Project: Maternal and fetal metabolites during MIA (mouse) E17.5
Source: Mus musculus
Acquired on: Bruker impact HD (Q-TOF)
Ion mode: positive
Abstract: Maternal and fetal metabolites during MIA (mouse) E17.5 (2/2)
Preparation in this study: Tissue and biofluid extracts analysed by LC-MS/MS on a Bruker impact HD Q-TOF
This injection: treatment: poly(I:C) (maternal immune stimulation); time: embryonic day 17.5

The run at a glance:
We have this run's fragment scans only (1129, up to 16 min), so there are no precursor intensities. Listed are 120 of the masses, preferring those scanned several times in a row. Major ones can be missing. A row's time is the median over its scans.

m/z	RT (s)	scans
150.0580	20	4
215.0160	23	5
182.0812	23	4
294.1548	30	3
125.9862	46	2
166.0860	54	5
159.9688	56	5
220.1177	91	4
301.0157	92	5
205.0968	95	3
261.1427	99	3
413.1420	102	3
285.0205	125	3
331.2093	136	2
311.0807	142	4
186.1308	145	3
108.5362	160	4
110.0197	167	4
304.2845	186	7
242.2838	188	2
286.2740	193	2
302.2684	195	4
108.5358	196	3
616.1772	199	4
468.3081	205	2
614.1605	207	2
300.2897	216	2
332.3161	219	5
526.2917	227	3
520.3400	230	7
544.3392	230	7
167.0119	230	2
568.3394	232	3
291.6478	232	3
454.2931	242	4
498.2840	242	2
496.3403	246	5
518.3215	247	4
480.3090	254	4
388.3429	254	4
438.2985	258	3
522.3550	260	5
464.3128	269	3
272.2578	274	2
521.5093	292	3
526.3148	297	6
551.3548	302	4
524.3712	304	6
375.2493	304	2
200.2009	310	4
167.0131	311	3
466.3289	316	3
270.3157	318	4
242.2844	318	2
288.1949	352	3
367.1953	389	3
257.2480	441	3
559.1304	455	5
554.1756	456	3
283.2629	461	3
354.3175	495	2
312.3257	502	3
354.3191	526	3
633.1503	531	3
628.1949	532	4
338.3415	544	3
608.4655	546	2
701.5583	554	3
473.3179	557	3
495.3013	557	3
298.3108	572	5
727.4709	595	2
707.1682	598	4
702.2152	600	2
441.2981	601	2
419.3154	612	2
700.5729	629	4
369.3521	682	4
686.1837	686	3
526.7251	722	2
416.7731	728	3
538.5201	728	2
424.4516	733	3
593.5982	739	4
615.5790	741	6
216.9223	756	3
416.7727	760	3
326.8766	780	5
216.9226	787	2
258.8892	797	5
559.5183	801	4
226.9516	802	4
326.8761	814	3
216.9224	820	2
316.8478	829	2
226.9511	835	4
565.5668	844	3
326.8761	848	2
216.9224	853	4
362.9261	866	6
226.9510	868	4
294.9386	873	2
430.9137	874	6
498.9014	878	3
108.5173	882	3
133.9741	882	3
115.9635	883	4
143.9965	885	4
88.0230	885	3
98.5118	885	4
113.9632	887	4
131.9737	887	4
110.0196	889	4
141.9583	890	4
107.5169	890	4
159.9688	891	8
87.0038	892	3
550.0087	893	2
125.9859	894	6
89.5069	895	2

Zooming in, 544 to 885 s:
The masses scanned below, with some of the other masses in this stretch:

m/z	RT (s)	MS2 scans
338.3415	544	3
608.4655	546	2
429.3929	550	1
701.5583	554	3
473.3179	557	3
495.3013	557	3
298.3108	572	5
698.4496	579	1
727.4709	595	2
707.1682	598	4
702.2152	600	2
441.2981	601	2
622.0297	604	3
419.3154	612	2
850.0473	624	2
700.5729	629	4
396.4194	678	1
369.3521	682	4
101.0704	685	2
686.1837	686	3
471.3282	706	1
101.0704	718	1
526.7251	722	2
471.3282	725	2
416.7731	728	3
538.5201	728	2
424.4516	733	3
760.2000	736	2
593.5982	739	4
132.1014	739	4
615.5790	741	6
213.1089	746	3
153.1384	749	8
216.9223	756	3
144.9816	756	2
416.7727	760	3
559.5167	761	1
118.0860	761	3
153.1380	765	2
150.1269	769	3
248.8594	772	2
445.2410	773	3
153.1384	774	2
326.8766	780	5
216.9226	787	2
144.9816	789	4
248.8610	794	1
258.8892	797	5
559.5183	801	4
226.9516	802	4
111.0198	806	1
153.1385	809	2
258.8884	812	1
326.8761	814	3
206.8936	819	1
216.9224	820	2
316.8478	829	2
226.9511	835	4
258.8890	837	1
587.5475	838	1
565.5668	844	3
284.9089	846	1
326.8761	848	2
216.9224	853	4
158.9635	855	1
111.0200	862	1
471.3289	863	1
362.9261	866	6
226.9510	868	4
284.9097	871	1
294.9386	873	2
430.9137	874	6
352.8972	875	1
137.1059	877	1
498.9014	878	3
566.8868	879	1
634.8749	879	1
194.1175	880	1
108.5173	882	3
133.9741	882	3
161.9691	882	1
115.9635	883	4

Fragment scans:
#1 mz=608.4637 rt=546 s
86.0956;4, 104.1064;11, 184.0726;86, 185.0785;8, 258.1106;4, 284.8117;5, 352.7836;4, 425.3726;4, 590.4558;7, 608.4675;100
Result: LPC 24:0, C32H66NO7P, [M+H]+; lysophosphatidylcholine by its class-specific fragments.
Assigned peaks:
  86.0956: C5H12N+
  104.1064: C5H14NO+
  184.0726: C5H15NO4P+
  590.4558: C32H65NO6P+
  608.4675: C32H67NO7P+ (precursor)

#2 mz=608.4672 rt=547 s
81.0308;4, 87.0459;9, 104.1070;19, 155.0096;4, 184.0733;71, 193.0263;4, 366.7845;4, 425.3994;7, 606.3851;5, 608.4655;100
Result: Lipid: LPC 24:0 (C32H66NO7P, [M+H]+). Branching and the place of the chain on the backbone are not determined.
Assigned peaks:
  104.1070: C5H14NO+
  155.0096: C3H8O5P+
  184.0733: C5H15NO4P+
  193.0263: C6H10O5P+
  425.3994: C27H53O3+
  608.4655: C32H67NO7P+ (precursor)

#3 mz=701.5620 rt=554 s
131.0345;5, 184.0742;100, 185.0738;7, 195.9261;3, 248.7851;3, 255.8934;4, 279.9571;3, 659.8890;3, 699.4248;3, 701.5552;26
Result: Fragments are those of a sphingomyelin. Mass fits SM 34:2;O2, C39H77N2O6P, as [M+H]+. Sum composition; the individual chains are not resolved.

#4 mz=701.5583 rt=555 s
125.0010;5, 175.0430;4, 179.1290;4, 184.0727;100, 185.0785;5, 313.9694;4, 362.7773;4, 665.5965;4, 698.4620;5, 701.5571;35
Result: Level 3: SM 34:2;O2 | C39H77N2O6P | [M+H]+. Only the total of carbons and double bonds is known.
Assigned peaks:
  125.0010: C2H6O4P+
  184.0727: C5H15NO4P+
  701.5571: C39H78N2O6P+ (precursor)

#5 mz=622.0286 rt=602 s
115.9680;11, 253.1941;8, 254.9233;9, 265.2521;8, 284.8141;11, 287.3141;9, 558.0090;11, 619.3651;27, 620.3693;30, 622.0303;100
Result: Precursor loses CH2O2 + H2O to 558.0090.

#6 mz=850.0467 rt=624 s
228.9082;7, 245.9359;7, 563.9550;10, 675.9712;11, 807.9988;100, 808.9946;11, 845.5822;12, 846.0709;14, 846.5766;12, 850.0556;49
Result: Precursor loses C3H6 to 807.9988.

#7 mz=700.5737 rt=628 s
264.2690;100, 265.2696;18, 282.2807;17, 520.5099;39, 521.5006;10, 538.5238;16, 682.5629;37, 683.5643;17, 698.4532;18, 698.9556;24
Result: hexosylceramide; HexCer 18:1;O2/16:0; C40H77NO8; [M+H]+. Double-bond positions are not determined.
Assigned peaks:
  264.2690: C18H34N+
  282.2807: C18H36NO+
  520.5099: C34H66NO2+
  538.5238: C34H68NO3+
  682.5629: C40H76NO7+

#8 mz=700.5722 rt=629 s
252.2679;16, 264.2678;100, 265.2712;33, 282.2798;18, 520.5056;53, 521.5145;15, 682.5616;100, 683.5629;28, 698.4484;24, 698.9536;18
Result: Level 3: HexCer 18:1;O2/16:0 | C40H77NO8 | [M+H]+. Double-bond positions are not determined.
Assigned peaks:
  252.2679: C17H34N+
  264.2678: C18H34N+
  282.2798: C18H36NO+
  520.5056: C34H66NO2+
  682.5616: C40H76NO7+

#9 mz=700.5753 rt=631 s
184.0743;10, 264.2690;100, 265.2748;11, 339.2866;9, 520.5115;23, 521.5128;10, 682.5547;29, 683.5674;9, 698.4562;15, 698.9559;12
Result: Lipid: HexCer 18:1;O2/16:0 (C40H77NO8, [M+H]+). Double-bond positions are not determined.
Assigned peaks:
  264.2690: C18H34N+
  339.2866: C21H39O3+
  520.5115: C34H66NO2+

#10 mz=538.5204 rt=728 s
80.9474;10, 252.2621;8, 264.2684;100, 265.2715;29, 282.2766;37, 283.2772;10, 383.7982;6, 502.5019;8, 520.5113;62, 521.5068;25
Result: The fragments point to ceramide: Cer 18:1;O2/16:0, C34H67NO3, [M+H]+.
Assigned peaks:
  264.2684: C18H34N+
  502.5019: C34H64NO+
  520.5113: C34H66NO2+

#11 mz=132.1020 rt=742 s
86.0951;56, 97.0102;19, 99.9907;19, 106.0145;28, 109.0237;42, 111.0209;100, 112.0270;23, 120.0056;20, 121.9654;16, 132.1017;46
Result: Ion formula probably C6H14NO2+. Some main peaks are unassigned, so the spectrum may be mixed.

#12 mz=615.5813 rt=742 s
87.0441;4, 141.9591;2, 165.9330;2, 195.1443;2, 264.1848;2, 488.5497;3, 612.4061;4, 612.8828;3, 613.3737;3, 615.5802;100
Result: Ion formula probably C38H76N2NaO2+. Another ion of the same compound would help confirm this.

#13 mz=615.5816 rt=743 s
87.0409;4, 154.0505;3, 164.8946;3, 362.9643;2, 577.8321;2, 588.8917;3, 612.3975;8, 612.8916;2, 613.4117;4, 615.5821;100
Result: Ion formula probably C38H76N2NaO2+. Another ion of the same compound would help confirm this.

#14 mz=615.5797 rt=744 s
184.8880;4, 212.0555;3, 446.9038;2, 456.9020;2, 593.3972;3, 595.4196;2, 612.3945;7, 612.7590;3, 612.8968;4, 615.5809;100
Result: Ion formula probably C38H76N2NaO2+. Another ion of the same compound would help confirm this.

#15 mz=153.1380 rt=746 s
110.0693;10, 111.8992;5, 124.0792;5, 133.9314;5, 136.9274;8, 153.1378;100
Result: Ion formula probably C9H17N2+. A better scan would help confirm this.

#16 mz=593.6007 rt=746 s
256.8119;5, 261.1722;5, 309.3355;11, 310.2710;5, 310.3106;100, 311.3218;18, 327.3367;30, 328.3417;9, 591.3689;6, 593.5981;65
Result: Ion formula probably C38H77N2O2+. Class: Fatty Acyls.
Assigned peaks:
  310.3106: C20H40NO+
  327.3367: C20H43N2O+
  593.5981: C38H77N2O2+ (precursor)
Possible structures for C38H76N2O2 [M+H]+ (probability):
  CCCCCCCCCCCCCCCCCC(=O)NCCNC(=O)CCCCCCCCCCCCCCCCC, p=0.49
  something else, p=0.51

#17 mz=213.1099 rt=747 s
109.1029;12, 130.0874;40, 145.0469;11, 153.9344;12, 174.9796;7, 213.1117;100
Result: Precursor loses C5H8 to 145.0469.

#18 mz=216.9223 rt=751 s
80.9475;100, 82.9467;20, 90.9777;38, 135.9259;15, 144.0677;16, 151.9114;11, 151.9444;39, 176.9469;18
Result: Reads as salt cluster ion (C2O2ClF3Na3+).

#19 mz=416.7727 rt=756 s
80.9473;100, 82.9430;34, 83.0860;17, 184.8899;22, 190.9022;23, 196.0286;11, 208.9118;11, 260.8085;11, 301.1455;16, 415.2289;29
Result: Reads as inorganic or metal-containing ion. A better scan would help confirm this.

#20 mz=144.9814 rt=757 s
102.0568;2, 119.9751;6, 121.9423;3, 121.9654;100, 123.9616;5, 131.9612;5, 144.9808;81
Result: Reads as inorganic or metal-containing ion.

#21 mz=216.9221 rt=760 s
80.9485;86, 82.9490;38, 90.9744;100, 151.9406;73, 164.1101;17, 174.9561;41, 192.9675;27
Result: Reads as inorganic or metal-containing ion.

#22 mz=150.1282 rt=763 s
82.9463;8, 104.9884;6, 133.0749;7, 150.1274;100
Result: Ion formula probably C10H16N+. A better scan would help confirm this.

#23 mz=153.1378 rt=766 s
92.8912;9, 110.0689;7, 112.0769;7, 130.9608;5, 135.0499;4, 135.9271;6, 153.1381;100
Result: Ion formula probably C9H17N2+. A better scan would help confirm this.

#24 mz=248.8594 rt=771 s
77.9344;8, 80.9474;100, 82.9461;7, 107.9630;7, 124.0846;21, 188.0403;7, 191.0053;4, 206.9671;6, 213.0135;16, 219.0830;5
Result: Reads as inorganic or metal-containing ion.

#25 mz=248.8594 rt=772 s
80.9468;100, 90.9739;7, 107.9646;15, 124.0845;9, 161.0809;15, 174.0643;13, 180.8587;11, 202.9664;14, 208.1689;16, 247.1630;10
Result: Reads as inorganic or metal-containing ion. A better scan would help confirm this.

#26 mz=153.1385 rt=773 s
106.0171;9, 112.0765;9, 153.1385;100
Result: Ion formula probably C9H17N2+. A better scan would help confirm this.

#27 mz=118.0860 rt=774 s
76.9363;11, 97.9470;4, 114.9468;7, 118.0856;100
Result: Ion formula probably C5H12NO2+.

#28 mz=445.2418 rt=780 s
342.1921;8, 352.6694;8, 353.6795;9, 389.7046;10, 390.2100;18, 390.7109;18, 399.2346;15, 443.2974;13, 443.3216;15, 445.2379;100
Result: Precursor loses CH2O2 to 399.2346.

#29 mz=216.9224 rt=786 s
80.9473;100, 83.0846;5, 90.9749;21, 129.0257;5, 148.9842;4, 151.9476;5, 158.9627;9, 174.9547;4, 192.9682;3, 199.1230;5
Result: Reads as salt cluster ion (C2H2O4ClNa4+). A better scan would help confirm this.

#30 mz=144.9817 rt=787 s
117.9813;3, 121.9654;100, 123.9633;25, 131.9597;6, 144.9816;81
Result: Reads as inorganic or metal-containing ion.

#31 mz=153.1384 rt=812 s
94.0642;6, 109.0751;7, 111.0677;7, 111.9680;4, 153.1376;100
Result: Ion formula C9H17N2+; adduct and structure open.
Assigned peaks:
  94.0642: C6H8N+
  109.0751: C6H9N2+
  153.1376: C9H17N2+ (precursor)

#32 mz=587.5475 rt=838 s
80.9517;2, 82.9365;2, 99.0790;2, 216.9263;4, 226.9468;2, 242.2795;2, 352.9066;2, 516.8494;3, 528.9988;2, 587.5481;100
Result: Ion formula C36H72N2NaO2+; adduct and structure open. Another ion of the same compound would help confirm this.

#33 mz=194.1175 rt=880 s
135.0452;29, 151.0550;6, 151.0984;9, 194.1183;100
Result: Likely formula C11H15NO2 ([M+H]+, ion C11H16NO2+).
Assigned peaks:
  135.0452: C8H7O2+
  194.1183: C11H16NO2+ (precursor)

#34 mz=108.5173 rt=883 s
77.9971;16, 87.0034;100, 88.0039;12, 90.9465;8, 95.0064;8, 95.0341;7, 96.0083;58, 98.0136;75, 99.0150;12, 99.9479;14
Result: Unassigned.

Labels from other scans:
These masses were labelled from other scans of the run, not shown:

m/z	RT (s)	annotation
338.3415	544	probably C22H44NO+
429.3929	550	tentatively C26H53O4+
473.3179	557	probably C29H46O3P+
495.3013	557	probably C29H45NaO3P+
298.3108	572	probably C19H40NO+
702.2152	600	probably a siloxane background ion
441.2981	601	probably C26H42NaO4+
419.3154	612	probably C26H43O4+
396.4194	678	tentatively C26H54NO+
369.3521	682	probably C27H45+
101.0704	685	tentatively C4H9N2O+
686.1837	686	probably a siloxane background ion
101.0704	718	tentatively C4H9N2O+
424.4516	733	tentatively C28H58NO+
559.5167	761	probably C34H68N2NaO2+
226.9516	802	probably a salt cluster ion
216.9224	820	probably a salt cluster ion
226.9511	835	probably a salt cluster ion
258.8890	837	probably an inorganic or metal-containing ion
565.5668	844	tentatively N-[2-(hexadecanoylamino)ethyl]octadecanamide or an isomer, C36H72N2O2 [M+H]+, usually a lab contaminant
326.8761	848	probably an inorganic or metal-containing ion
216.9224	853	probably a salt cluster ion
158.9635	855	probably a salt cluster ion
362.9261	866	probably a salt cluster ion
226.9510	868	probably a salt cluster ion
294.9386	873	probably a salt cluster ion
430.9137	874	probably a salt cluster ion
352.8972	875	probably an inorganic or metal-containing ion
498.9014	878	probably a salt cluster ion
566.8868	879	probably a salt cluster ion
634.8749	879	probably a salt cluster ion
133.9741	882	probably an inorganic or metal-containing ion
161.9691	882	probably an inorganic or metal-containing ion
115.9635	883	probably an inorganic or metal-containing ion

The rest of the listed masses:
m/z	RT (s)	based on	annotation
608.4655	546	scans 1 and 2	LPC 24:0, C32H66NO7P [M+H]+
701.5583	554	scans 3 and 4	SM 34:2;O2, C39H77N2O6P [M+H]+
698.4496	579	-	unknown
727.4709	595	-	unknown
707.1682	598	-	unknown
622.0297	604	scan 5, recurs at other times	unknown (perhaps background, or a peak's tail)
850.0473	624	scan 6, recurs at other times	unknown (perhaps background, or a peak's tail)
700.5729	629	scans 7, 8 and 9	HexCer 18:1;O2/16:0, C40H77NO8 [M+H]+
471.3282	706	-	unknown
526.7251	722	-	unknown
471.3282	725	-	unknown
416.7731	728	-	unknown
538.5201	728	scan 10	Cer 18:1;O2/16:0, C34H67NO3 [M+H]+
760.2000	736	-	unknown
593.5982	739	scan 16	tentatively C38H77N2O2+
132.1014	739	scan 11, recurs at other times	tentatively C6H14NO2+ (the spectrum may be mixed) (perhaps background, or a peak's tail)
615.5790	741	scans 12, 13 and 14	tentatively C38H76N2NaO2+
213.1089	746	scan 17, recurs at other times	unknown (perhaps background, or a peak's tail)
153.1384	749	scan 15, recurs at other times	tentatively C9H17N2+ (perhaps background, or a peak's tail)
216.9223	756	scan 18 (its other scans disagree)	probably a salt cluster ion
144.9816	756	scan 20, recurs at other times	probably an inorganic or metal-containing ion (perhaps background, or a peak's tail)
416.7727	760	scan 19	probably an inorganic or metal-containing ion
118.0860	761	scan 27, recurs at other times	tentatively C5H12NO2+ (perhaps background, or a peak's tail)
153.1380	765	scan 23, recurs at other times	tentatively C9H17N2+ (perhaps background, or a peak's tail)
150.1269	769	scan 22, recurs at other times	tentatively C10H16N+ (perhaps background, or a peak's tail)
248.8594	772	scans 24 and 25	probably an inorganic or metal-containing ion
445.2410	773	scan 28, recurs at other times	unknown (perhaps background, or a peak's tail)
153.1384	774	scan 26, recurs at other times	tentatively C9H17N2+ (perhaps background, or a peak's tail)
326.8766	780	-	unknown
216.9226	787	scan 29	probably a salt cluster ion
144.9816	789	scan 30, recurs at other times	probably an inorganic or metal-containing ion (perhaps background, or a peak's tail)
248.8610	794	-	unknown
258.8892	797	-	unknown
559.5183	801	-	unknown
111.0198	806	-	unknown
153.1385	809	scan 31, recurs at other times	C9H17N2+ (perhaps background, or a peak's tail)
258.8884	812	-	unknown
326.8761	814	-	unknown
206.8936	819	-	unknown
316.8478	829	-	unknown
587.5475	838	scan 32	probably C36H72N2NaO2+
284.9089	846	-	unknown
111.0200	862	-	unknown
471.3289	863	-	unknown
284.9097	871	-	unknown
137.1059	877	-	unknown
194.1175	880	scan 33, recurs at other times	probably C11H15NO2 [M+H]+ (perhaps background, or a peak's tail)
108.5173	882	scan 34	unknown